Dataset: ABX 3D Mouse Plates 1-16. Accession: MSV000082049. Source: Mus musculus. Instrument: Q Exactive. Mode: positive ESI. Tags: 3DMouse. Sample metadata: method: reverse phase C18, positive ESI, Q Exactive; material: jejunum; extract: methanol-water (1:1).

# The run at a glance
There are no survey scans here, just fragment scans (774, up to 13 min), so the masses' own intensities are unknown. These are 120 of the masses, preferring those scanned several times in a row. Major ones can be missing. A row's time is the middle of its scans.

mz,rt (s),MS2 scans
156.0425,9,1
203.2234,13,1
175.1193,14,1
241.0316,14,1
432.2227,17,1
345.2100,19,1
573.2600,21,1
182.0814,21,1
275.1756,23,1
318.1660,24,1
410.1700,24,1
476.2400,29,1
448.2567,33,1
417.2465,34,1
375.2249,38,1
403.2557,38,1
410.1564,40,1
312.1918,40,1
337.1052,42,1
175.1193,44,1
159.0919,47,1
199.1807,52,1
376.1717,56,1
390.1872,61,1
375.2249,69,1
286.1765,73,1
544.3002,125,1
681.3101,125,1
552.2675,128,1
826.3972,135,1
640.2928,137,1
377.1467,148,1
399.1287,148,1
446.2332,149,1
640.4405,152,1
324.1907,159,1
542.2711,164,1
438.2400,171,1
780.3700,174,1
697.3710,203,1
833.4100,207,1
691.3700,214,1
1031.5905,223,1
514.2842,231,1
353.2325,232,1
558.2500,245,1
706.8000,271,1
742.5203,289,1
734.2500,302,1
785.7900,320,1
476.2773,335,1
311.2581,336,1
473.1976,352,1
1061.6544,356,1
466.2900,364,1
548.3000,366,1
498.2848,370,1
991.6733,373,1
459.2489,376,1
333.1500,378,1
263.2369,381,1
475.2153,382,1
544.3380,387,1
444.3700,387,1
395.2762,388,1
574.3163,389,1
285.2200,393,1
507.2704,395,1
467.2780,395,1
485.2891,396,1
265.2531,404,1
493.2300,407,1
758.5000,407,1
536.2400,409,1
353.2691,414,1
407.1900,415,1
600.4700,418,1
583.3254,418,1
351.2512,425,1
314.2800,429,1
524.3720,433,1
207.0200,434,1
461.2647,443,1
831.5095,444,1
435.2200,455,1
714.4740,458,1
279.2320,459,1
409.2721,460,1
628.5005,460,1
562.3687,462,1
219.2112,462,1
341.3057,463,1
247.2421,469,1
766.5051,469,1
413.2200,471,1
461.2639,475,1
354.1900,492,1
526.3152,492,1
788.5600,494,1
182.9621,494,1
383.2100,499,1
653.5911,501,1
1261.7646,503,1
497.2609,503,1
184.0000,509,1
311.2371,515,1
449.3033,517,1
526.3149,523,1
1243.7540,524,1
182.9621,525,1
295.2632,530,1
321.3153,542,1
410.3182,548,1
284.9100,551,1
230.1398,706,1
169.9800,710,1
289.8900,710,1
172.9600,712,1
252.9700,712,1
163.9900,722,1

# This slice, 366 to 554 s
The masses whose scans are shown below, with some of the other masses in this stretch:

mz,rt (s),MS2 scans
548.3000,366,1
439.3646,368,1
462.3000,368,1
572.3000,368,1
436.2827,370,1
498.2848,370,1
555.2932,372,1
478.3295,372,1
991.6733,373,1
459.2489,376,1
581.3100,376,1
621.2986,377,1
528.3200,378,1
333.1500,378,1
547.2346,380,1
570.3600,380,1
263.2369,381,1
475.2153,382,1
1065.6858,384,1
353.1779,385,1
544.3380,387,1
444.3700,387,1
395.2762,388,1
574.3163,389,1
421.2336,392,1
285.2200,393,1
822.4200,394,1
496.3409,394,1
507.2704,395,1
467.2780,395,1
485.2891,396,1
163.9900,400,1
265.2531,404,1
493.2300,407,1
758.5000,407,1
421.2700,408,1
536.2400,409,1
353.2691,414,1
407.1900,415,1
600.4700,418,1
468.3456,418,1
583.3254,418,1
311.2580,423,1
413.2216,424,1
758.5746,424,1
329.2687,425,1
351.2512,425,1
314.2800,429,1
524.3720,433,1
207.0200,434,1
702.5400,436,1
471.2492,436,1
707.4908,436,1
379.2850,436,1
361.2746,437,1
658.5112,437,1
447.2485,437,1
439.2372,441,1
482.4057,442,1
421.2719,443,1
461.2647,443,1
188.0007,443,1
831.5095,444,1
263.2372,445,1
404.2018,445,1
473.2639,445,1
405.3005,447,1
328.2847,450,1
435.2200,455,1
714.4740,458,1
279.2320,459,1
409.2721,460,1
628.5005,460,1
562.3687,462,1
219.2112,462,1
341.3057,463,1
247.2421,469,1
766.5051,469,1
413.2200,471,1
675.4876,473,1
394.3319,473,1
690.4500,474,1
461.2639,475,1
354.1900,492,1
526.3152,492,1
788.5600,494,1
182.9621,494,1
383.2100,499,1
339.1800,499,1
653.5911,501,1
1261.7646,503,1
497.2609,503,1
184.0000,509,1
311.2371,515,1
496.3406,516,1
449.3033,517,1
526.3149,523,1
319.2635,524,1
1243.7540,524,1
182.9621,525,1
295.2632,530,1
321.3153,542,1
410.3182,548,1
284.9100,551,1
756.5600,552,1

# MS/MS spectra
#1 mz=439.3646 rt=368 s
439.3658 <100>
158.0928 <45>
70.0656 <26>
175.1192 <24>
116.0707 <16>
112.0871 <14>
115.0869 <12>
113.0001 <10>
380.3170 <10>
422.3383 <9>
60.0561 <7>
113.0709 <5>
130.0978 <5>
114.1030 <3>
A weak lead: FA 18:1 amide of arginine, C24H46N4O3, [M+H]+. (p = 0.53).
Fragment ions:
- m/z 439.3658 C24H47N4O3+ precursor
- m/z 422.3383 C24H44N3O3+ loss of NH3
- m/z 380.3170 C23H42NO3+ loss of CH5N3
- m/z 175.1192 C6H15N4O2+
- m/z 158.0928 C6H12N3O2+
- m/z 130.0978 C5H12N3O+
- m/z 116.0707 C5H10NO2+
- m/z 115.0869 C5H11N2O+
- m/z 114.1030 C5H12N3+
- m/z 113.0709 C5H9N2O+
- m/z 112.0871 C5H10N3+
- m/z 70.0656 C4H8N+

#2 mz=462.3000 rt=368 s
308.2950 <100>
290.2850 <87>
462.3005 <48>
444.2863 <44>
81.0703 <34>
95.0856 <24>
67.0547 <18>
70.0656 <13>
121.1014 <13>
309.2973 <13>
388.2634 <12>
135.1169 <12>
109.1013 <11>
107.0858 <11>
Likely the lipid LPE O-18:3 (C23H44NO6P, [M+H]+). (p = 0.84).
Fragment ions:
- m/z 462.3005 C23H45NO6P+ precursor
- m/z 388.2634 C20H39NO4P+ loss of C3H6O2
- m/z 308.2950 C20H38NO+
- m/z 290.2850 C20H36N+
- m/z 135.1169 C10H15+
- m/z 121.1014 C9H13+
- m/z 109.1013 C8H13+
- m/z 107.0858 C8H11+
- m/z 95.0856 C7H11+
- m/z 81.0703 C6H9+
- m/z 70.0656 C4H8N+
- m/z 67.0547 C5H7+

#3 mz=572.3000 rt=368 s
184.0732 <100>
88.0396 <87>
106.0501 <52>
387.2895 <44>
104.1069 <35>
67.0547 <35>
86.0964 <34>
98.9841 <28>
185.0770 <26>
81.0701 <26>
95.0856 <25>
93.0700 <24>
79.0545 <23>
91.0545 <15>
A weak lead: LPS 22:5, C28H46NO9P, [M+H]+. (p = 0.65).
Fragment ions:
- m/z 387.2895 C25H39O3+
- m/z 184.0732 C5H15NO4P+
- m/z 106.0501 C3H8NO3+
- m/z 104.1069 C5H14NO+
- m/z 98.9841 H4O4P+
- m/z 95.0856 C7H11+
- m/z 93.0700 C7H9+
- m/z 91.0545 C7H7+
- m/z 88.0396 C3H6NO2+
- m/z 86.0964 C5H12N+
- m/z 81.0701 C6H9+
- m/z 79.0545 C6H7+
- m/z 67.0547 C5H7+

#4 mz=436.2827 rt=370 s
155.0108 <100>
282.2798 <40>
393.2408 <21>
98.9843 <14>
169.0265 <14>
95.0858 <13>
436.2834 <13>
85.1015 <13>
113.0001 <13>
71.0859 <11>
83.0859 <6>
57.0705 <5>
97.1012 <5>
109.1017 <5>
Likely the lipid LPE 16:0 (C21H44NO7P, [M+H-H2O]+). (p = 0.72).
Fragment ions:
- m/z 436.2834 C21H43NO6P+ precursor
- m/z 393.2408 C19H38O6P+ loss of C2H5N
- m/z 282.2798 C18H36NO+
- m/z 169.0265 C4H10O5P+
- m/z 155.0108 C3H8O5P+
- m/z 113.0001 CH6O4P+
- m/z 109.1017 C8H13+
- m/z 98.9843 H4O4P+
- m/z 97.1012 C7H13+
- m/z 95.0858 C7H11+
- m/z 85.1015 C6H13+
- m/z 83.0859 C6H11+
- m/z 71.0859 C5H11+
- m/z 57.0705 C4H9+

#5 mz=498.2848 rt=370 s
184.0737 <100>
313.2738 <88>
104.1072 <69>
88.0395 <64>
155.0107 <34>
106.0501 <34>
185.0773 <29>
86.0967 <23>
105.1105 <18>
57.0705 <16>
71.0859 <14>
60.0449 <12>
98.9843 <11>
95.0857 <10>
A weak lead: LPS 16:0, C22H44NO9P, [M+H]+. (p = 0.55).
Fragment ions:
- m/z 313.2738 C19H37O3+
- m/z 184.0737 C5H15NO4P+
- m/z 155.0107 C3H8O5P+
- m/z 106.0501 C3H8NO3+
- m/z 104.1072 C5H14NO+
- m/z 98.9843 H4O4P+
- m/z 95.0857 C7H11+
- m/z 88.0395 C3H6NO2+
- m/z 86.0967 C5H12N+
- m/z 71.0859 C5H11+
- m/z 60.0449 C2H6NO+
- m/z 57.0705 C4H9+

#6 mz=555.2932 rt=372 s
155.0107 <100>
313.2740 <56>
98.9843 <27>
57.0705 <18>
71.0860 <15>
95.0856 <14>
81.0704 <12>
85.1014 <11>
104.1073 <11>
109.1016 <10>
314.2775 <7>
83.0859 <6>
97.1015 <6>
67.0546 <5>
Likely the lipid LPI 16:0 (C25H49O12P, [M+H-H2O]+). (p = 0.82).
Fragment ions:
- m/z 313.2740 C19H37O3+
- m/z 155.0107 C3H8O5P+
- m/z 109.1016 C8H13+
- m/z 98.9843 H4O4P+
- m/z 97.1015 C7H13+
- m/z 95.0856 C7H11+
- m/z 85.1014 C6H13+
- m/z 83.0859 C6H11+
- m/z 81.0704 C6H9+
- m/z 71.0860 C5H11+
- m/z 67.0546 C5H7+
- m/z 57.0705 C4H9+

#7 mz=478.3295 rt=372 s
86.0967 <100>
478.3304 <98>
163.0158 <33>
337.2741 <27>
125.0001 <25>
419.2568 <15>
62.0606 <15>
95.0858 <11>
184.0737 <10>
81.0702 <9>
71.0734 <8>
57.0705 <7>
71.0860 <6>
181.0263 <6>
Likely the lipid LPC 16:0 (C24H50NO7P, [M+H-H2O]+). (p = 0.80).
Fragment ions:
- m/z 478.3304 C24H49NO6P+ precursor
- m/z 419.2568 C21H40O6P+ loss of C3H9N
- m/z 337.2741 C21H37O3+
- m/z 184.0737 C5H15NO4P+
- m/z 181.0263 C5H10O5P+
- m/z 163.0158 C5H8O4P+
- m/z 125.0001 C2H6O4P+
- m/z 95.0858 C7H11+
- m/z 86.0967 C5H12N+
- m/z 81.0702 C6H9+
- m/z 71.0860 C5H11+
- m/z 62.0606 C2H8NO+
- m/z 57.0705 C4H9+

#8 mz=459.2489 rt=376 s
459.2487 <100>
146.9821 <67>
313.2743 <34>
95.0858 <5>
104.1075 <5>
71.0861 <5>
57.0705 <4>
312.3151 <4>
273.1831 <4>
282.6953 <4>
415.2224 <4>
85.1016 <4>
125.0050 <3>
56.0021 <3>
Tentative composition C21H41NaO7P+. (p = 0.59). Likely class: Glycerophospholipids.
Fragment ions:
- m/z 459.2487 C21H41NaO7P+ precursor
- m/z 415.2224 C19H37NaO6P+ loss of C2H4O
- m/z 313.2743 C19H37O3+
- m/z 146.9821 C2H5NaO4P+
- m/z 95.0858 C7H11+
- m/z 85.1016 C6H13+
- m/z 71.0861 C5H11+
- m/z 57.0705 C4H9+
Ranked candidates for C21H41O7P [M+Na]+:
- CCCCCCCCCCCCCCCC(=O)OCC(O)COP1(=O)OCCO1 (in silico), p=12%
- none of these, p=88%

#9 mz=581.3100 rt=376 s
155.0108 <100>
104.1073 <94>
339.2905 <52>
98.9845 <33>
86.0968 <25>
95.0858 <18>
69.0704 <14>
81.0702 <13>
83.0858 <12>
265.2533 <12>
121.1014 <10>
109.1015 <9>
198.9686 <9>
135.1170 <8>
Low-mass fragments fit 135.1170 C10H15+, 121.1014 C9H13+, 109.1015 C8H13+, 104.1073 C5H14NO+, 95.0858 C7H11+, 86.0968 C5H12N+, 83.0858 C6H11+, 81.0702 C6H9+, 69.0704 C5H9+. No confident formula. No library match.

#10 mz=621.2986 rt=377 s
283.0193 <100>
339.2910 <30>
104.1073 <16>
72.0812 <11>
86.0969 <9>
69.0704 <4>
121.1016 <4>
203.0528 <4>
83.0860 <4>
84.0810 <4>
Ion C27H51NaO12P+, likely [M+Na]+ of C27H51O12P; structure open. This scan alone may not settle the call. (p = 0.82).
Fragment ions:
- m/z 339.2910 C21H39O3+
- m/z 283.0193 C6H13NaO9P+
- m/z 203.0528 C6H12NaO6+
- m/z 121.1016 C9H13+
- m/z 83.0860 C6H11+
- m/z 69.0704 C5H9+

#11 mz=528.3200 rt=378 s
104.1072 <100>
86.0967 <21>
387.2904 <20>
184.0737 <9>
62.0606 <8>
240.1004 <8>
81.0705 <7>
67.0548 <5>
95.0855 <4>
Low-mass fragments fit 104.1072 C5H14NO+, 86.0967 C5H12N+, 81.0705 C6H9+, 62.0606 C2H8NO+. No confident formula. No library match.

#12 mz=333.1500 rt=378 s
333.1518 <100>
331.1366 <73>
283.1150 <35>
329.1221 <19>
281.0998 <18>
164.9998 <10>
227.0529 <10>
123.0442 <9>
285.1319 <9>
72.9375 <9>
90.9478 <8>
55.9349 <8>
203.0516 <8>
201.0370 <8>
Low-mass fragments fit 123.0442 C7H7O2+. No confident formula. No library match.

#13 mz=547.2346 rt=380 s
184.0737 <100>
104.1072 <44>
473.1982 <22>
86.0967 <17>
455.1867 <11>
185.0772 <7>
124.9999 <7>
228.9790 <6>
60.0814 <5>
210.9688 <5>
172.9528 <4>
Low-mass fragments fit 104.1072 C5H14NO+, 86.0967 C5H12N+, 60.0814 C3H10N+. No confident formula. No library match.

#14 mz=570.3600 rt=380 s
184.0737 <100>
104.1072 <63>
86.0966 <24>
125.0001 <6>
Low-mass fragments fit 104.1072 C5H14NO+, 86.0966 C5H12N+. No confident formula. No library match.

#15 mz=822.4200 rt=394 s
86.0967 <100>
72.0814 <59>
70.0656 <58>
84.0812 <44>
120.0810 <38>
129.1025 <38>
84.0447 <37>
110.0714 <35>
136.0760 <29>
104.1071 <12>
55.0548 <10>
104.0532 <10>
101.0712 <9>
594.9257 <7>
Low-mass fragments fit 136.0760 C8H10NO+, 129.1025 C6H13N2O+, 120.0810 C8H10N+, 110.0714 C5H8N3+, 104.1071 C5H14NO+, 101.0712 C4H9N2O+, 86.0967 C5H12N+, 84.0812 C5H10N+, 84.0447 C4H6NO+, 72.0814 C4H10N+, 70.0656 C4H8N+, 55.0548 C4H7+. No confident formula. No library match.

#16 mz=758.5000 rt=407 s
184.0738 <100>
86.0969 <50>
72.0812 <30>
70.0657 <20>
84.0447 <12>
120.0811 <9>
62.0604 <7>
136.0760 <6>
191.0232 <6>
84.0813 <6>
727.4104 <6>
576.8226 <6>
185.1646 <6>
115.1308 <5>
Low-mass fragments fit 136.0760 C8H10NO+, 120.0811 C8H10N+, 86.0969 C5H12N+, 84.0813 C5H10N+, 84.0447 C4H6NO+, 72.0812 C4H10N+, 70.0657 C4H8N+, 62.0604 C2H8NO+. Formula candidates: C47H68NO7+ 0.41. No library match.

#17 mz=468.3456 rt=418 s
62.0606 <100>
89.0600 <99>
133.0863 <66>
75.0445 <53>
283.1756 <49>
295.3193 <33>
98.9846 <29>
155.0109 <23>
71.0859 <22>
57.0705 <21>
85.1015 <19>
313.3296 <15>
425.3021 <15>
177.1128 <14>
Ion formula C23H51NO6P+; adduct and structure open. (p = 1.00). Likely class: Glycerophospholipids.
Fragment ions:
- m/z 425.3021 C21H46O6P+ loss of C2H5N
- m/z 155.0109 C3H8O5P+
- m/z 98.9846 H4O4P+
- m/z 85.1015 C6H13+
- m/z 75.0445 C3H7O2+
- m/z 71.0859 C5H11+
- m/z 62.0606 C2H8NO+
- m/z 57.0705 C4H9+

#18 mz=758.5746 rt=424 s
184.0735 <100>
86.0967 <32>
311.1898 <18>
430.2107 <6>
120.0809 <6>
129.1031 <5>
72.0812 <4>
Low-mass fragments fit 120.0809 C8H10N+, 86.0967 C5H12N+. No confident formula. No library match.

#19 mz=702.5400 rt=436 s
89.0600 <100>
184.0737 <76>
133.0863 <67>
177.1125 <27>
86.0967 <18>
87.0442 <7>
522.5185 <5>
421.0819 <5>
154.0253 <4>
Low-mass fragments fit 133.0863 C6H13O3+, 89.0600 C4H9O2+, 87.0442 C4H7O2+, 86.0967 C5H12N+. No confident formula. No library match.

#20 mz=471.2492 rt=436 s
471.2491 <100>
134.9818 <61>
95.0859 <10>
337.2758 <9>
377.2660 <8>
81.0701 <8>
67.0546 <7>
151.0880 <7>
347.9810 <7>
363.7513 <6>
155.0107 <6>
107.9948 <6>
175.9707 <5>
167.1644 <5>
Tentatively CCCCCC=CCC=CCCCCCCCC(=O)OCC(O)COP(=O)(O)OC or a related isomer (C22H41O7P, [M+Na]+). (p = 0.52). Likely class: Glycerophospholipids.
Fragment ions:
- m/z 471.2491 C22H41NaO7P+ precursor
- m/z 377.2660 C21H38NaO4+ loss of CH3O3P
- m/z 337.2758 C21H37O3+
- m/z 134.9818 CH5NaO4P+
- m/z 95.0859 C7H11+
- m/z 81.0701 C6H9+
- m/z 67.0546 C5H7+

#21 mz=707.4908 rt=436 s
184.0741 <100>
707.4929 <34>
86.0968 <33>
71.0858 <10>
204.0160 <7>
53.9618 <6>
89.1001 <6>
Low-mass fragments fit 86.0968 C5H12N+, 71.0858 C5H11+. No confident formula. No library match.

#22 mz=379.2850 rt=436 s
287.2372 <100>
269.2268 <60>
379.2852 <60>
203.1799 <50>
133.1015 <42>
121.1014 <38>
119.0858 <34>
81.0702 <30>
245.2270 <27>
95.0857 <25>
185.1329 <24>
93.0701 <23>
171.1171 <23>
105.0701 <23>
Ion C23H39O4+, likely [M+H]+ of C23H38O4; structure open. (p = 0.99).
Fragment ions:
- m/z 379.2852 C23H39O4+ precursor
- m/z 287.2372 C20H31O+ loss of C3H8O3
- m/z 269.2268 C20H29+
- m/z 245.2270 C18H29+
- m/z 203.1799 C15H23+
- m/z 185.1329 C14H17+
- m/z 171.1171 C13H15+
- m/z 133.1015 C10H13+
- m/z 121.1014 C9H13+
- m/z 119.0858 C9H11+
- m/z 105.0701 C8H9+
- m/z 95.0857 C7H11+
- m/z 93.0701 C7H9+
- m/z 81.0702 C6H9+

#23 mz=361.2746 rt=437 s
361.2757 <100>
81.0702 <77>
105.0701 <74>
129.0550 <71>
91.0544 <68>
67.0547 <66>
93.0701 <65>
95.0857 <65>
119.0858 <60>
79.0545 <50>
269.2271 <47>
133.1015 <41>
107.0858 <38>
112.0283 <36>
Comes out with scan 22, and together they fit one molecule, C23H38O4, as [M+H]+ there and [M+H-H2O]+ here. Likely the lipid MG 20:4 (C23H38O4, [M+H-H2O]+). (p = 0.70).
Fragment ions:
- m/z 361.2757 C23H37O3+ precursor
- m/z 269.2271 C20H29+ loss of C3H8O3
- m/z 133.1015 C10H13+
- m/z 129.0550 C6H9O3+
- m/z 119.0858 C9H11+
- m/z 107.0858 C8H11+
- m/z 105.0701 C8H9+
- m/z 95.0857 C7H11+
- m/z 93.0701 C7H9+
- m/z 91.0544 C7H7+
- m/z 81.0702 C6H9+
- m/z 79.0545 C6H7+
- m/z 67.0547 C5H7+

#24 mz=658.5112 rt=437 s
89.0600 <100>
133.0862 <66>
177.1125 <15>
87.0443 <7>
Ion C33H72NO11+, likely [M+NH4]+ of C33H68O11; structure open. (p = 0.78).
Fragment ions:
- m/z 177.1125 C8H17O4+
- m/z 133.0862 C6H13O3+
- m/z 89.0600 C4H9O2+
- m/z 87.0443 C4H7O2+
Ranked candidates for C33H68O11 [M+NH4]+:
- C13-Alcohol-10-ethoxylate, CCCCCCCCCCCCCOCCOCCOCCOCCOCCOCCOCCOCCOCCOCCO, p=23%
- CCCCCCCCCCCC(C)OCCOCCOCCOCCOCCOCCOCCOCCOCCOCCO, p=20%
- CC(C)CCCCCCCCCCOCCOCCOCCOCCOCCOCCOCCOCCOCCOCCO, p=5%
- none of these, p=52%

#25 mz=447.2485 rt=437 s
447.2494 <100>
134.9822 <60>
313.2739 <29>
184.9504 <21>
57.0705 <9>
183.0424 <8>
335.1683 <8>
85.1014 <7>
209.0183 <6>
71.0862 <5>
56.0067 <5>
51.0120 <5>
Tentatively CCCCCCCCCCCCCCCC(=O)OCC(O)COP(=O)(O)OC or a related isomer (C20H41O7P, [M+Na]+). (p = 0.55).
Fragment ions:
- m/z 447.2494 C20H41NaO7P+ precursor
- m/z 313.2739 C19H37O3+
- m/z 209.0183 C4H11NaO6P+
- m/z 134.9822 CH5NaO4P+
- m/z 85.1014 C6H13+
- m/z 71.0862 C5H11+
- m/z 57.0705 C4H9+

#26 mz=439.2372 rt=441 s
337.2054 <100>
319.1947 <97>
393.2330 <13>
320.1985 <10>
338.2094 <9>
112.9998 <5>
Losses from the precursor: CH2O2 to 393.2330. Formula candidates: C21H35N4O4S+ 0.16. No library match.

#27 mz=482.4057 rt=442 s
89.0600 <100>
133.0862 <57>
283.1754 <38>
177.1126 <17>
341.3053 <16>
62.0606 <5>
Ion C25H56NO7+, likely [M+NH4]+ of C25H52O7; structure open. (p = 0.88).
Fragment ions:
- m/z 283.1754 C12H27O7+
Ranked candidates for C25H52O7 [M+NH4]+:
- CCCCCCCCCCCCCOCCOCCOCCOCCOCCOCCO, p=27%
- CCCCCCCCCCCC(C)OCCOCCOCCOCCOCCOCCO (in silico), p=8%
- none of these, p=65%

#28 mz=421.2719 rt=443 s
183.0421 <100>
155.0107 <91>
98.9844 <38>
Tentative composition C21H42O6P+. (p = 0.58).
Fragment ions:
- m/z 183.0421 C5H12O5P+
- m/z 155.0107 C3H8O5P+
- m/z 98.9844 H4O4P+

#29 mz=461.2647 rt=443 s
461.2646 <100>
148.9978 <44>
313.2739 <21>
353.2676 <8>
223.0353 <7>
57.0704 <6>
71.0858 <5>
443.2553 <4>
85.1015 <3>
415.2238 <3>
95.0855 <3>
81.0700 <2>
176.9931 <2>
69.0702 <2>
Tentatively CCCCCCCCCCCCCCCC(=O)OCC(O)COP(=O)(O)OCC or a related isomer (C21H43O7P, [M+Na]+). (p = 0.54).
Fragment ions:
- m/z 461.2646 C21H43NaO7P+ precursor
- m/z 443.2553 C21H41NaO6P+ loss of H2O
- m/z 415.2238 C19H37NaO6P+ loss of C2H6O
- m/z 353.2676 C19H38NaO4+
- m/z 313.2739 C19H37O3+
- m/z 223.0353 C5H13NaO6P+
- m/z 176.9931 C3H7NaO5P+
- m/z 148.9978 C2H7NaO4P+
- m/z 95.0855 C7H11+
- m/z 85.1015 C6H13+
- m/z 81.0700 C6H9+
- m/z 71.0858 C5H11+
- m/z 69.0702 C5H9+
- m/z 57.0704 C4H9+

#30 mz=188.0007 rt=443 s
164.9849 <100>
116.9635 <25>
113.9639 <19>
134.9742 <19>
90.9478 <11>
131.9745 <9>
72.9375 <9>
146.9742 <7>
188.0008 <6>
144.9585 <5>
Likely inorganic or metal-containing ion. (p = 0.80)

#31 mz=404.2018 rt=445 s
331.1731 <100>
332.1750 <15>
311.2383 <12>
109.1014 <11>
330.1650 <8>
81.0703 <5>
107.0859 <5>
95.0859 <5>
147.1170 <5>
Low-mass fragments fit 109.1014 C8H13+, 107.0859 C8H11+, 81.0703 C6H9+. No confident formula. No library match.

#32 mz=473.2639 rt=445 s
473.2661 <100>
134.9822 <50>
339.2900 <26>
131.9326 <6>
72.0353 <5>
Tentative composition C22H43NaO7P+. (p = 0.87).
Fragment ions:
- m/z 473.2661 C22H43NaO7P+ precursor
- m/z 339.2900 C21H39O3+
- m/z 134.9822 CH5NaO4P+
Ranked candidates for C22H43O7P [M+Na]+:
- CCCCCCCCC=CCCCCCCCC(=O)OC(CO)COP(=O)(O)OC, p=40%
- CCCCCCCCC=CCCCCCCCC(=O)OCC(O)COP(=O)(O)OC, p=20%
- none of these, p=40%

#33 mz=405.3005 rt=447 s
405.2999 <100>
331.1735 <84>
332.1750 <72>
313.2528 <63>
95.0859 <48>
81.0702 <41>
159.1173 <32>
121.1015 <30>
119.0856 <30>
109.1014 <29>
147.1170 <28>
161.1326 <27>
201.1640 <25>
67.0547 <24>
Ion formula C25H41O4+; adduct and structure open. (p = 1.00). Likely class: Glycerolipids.
Fragment ions:
- m/z 405.2999 C25H41O4+ precursor
- m/z 313.2528 C22H33O+ loss of C3H8O3
- m/z 201.1640 C15H21+
- m/z 161.1326 C12H17+
- m/z 159.1173 C12H15+
- m/z 147.1170 C11H15+
- m/z 121.1015 C9H13+
- m/z 119.0856 C9H11+
- m/z 109.1014 C8H13+
- m/z 95.0859 C7H11+
- m/z 81.0702 C6H9+
- m/z 67.0547 C5H7+

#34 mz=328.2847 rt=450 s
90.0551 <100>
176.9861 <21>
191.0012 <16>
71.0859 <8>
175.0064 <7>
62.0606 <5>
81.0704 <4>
[M+H]+ of C19H37NO3. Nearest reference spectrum Ala-C16:0, C(=O)(O)C(C)NC(=O)CCCCCCCCCCCCCCC; the fit is partial, so an isomer is as likely. Branching and double-bond position are not determined by this spectrum.
Fragment ions:
- m/z 90.0551 C3H8NO2+
- m/z 81.0704 C6H9+
- m/z 71.0859 C5H11+
- m/z 62.0606 C2H8NO+

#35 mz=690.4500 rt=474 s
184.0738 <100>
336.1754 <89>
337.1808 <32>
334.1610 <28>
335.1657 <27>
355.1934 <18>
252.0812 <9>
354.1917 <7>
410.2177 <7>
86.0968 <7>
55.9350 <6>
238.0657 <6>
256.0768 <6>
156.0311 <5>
The ion is best explained as C39H65NO7P+.
Fragment ions:
- m/z 355.1934 C25H25NO+•
- m/z 336.1754 C25H22N+
- m/z 335.1657 C22H23O3+
- m/z 334.1610 C25H20N+
- m/z 256.0768 C18H10NO+
- m/z 252.0812 C19H10N+
- m/z 184.0738 C5H15NO4P+
- m/z 86.0968 C5H12N+

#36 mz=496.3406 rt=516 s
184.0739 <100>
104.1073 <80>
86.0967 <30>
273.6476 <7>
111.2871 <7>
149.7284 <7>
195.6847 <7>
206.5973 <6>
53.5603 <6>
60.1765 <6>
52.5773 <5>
Ion formula C24H51NO7P+; adduct and structure open. (p = 1.00).
Fragment ions:
- m/z 184.0739 C5H15NO4P+
- m/z 104.1073 C5H14NO+
- m/z 86.0967 C5H12N+

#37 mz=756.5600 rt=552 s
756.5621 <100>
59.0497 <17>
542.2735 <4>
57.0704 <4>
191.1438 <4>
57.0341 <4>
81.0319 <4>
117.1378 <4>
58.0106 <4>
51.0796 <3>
[M+Na]+ of HexCer 34:0;O4, C40H79NO10. This ion alone may not settle the call. (p = 0.92).
Fragment ions:
- m/z 756.5621 C40H79NNaO10+ precursor
- m/z 191.1438 C13H19O+
- m/z 81.0319 C3H6NaO+
- m/z 59.0497 C3H7O+
- m/z 57.0704 C4H9+
- m/z 57.0341 C3H5O+

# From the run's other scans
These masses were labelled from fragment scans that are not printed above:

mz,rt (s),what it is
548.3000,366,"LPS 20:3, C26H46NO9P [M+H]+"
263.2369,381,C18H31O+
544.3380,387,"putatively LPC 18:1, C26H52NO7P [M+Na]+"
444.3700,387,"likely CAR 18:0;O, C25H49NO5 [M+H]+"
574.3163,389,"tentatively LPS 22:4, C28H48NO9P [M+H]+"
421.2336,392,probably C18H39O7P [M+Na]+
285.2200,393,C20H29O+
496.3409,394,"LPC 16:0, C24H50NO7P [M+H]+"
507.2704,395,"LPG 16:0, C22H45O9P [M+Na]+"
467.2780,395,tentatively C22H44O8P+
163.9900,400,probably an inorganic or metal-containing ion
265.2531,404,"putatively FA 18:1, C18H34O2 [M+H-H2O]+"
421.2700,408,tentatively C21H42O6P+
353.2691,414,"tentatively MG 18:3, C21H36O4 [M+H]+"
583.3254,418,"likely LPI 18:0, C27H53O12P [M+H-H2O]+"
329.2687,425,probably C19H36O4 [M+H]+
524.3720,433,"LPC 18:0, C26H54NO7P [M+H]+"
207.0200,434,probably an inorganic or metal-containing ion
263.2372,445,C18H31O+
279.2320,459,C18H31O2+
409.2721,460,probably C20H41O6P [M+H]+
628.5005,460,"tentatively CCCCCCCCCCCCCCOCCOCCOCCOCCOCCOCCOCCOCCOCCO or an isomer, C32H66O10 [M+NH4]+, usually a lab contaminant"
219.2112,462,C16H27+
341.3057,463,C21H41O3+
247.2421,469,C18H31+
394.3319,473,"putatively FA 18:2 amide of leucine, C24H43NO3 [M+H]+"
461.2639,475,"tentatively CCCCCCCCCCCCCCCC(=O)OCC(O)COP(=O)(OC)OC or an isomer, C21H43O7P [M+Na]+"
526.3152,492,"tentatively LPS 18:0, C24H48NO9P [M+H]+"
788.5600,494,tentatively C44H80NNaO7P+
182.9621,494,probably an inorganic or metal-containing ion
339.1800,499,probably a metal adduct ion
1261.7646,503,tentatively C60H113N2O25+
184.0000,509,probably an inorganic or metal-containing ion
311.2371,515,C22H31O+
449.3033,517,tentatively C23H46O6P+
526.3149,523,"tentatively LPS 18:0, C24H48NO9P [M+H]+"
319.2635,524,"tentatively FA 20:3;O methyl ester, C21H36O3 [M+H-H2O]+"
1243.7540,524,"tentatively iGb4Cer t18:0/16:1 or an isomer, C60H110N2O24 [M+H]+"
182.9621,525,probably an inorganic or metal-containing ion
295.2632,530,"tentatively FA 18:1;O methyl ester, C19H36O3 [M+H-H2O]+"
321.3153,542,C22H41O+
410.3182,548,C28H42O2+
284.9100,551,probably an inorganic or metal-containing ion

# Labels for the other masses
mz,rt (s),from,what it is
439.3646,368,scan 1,"tentatively FA 18:1 amide of arginine, C24H46N4O3 [M+H]+"
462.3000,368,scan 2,"likely LPE O-18:3, C23H44NO6P [M+H]+"
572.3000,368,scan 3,"tentatively LPS 22:5, C28H46NO9P [M+H]+"
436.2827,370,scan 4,"likely LPE 16:0, C21H44NO7P [M+H-H2O]+"
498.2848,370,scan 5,"tentatively LPS 16:0, C22H44NO9P [M+H]+"
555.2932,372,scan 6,"likely LPI 16:0, C25H49O12P [M+H-H2O]+"
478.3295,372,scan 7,"likely LPC 16:0, C24H50NO7P [M+H-H2O]+"
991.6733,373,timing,probably [2M+H]+ of the molecule that gives 478.3295 (likely LPC 16:0)
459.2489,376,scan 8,tentatively C21H41NaO7P+
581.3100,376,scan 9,no label
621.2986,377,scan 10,probably C27H51O12P [M+Na]+
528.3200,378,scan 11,no label
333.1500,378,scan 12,no label
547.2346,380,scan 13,no label
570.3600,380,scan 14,no label
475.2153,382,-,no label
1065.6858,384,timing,probably [2M+Na]+ of the molecule that gives 544.3380 (putatively LPC 18:1)
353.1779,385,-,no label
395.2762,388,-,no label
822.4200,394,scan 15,no label
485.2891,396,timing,probably [M+H]+ of the molecule that gives 507.2704 (LPG 16:0)
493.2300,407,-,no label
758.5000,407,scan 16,no label
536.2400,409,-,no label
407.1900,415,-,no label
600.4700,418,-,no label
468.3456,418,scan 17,C23H51NO6P+
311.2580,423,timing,probably [M+H-H2O]+ of the molecule that gives 329.2687 (C19H36O4)
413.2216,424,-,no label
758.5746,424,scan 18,no label
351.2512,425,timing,probably [M+Na]+ of the molecule that gives 329.2687 (C19H36O4)
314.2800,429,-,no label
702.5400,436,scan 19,no label
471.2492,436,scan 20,"tentatively CCCCCC=CCC=CCCCCCCCC(=O)OCC(O)COP(=O)(O)OC or an isomer, C22H41O7P [M+Na]+"
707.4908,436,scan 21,no label
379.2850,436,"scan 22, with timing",probably [M+H]+ of the molecule that gives 361.2746 (likely MG 20:4)
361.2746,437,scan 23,"likely MG 20:4, C23H38O4 [M+H-H2O]+"
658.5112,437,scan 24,probably C33H68O11 [M+NH4]+
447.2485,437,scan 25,"tentatively CCCCCCCCCCCCCCCC(=O)OCC(O)COP(=O)(O)OC or an isomer, C20H41O7P [M+Na]+"
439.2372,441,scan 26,no label
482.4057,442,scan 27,probably C25H52O7 [M+NH4]+
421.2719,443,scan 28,tentatively C21H42O6P+
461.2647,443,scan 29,"tentatively CCCCCCCCCCCCCCCC(=O)OCC(O)COP(=O)(O)OCC or an isomer, C21H43O7P [M+Na]+"
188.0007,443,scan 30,probably an inorganic or metal-containing ion
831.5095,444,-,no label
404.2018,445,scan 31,no label
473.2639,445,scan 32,tentatively C22H43NaO7P+
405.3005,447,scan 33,C25H41O4+
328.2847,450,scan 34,"tentatively Ala-C16:0 or an isomer, C19H37NO3 [M+H]+"
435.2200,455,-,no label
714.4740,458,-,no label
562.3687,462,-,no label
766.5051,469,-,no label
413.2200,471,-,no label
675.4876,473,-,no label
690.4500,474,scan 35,C39H65NO7P+
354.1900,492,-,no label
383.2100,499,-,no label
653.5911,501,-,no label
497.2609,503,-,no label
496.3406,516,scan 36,C24H51NO7P+
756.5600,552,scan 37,"likely HexCer 34:0;O4, C40H79NO10 [M+Na]+"

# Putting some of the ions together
- At 372 s, 2 masses probably come from one molecule, likely LPC 16:0 (C24H50NO7P): 478.3295 [M+H-H2O]+ and 991.6733 [2M+H]+.
- At 387 s, 2 masses probably come from one molecule, putatively LPC 18:1 (C26H52NO7P): 544.3380 [M+Na]+ and 1065.6858 [2M+Na]+.
- At 395 s, 2 masses probably come from one molecule, LPG 16:0 (C22H45O9P): 507.2704 [M+Na]+ and 485.2891 [M+H]+.
- At 425 s, 3 masses probably come from one molecule, C19H36O4: 329.2687 [M+H]+, 351.2512 [M+Na]+ and 311.2580 [M+H-H2O]+.
- At 437 s, 2 masses probably come from one molecule, likely MG 20:4 (C23H38O4): 361.2746 [M+H-H2O]+ and 379.2850 [M+H]+.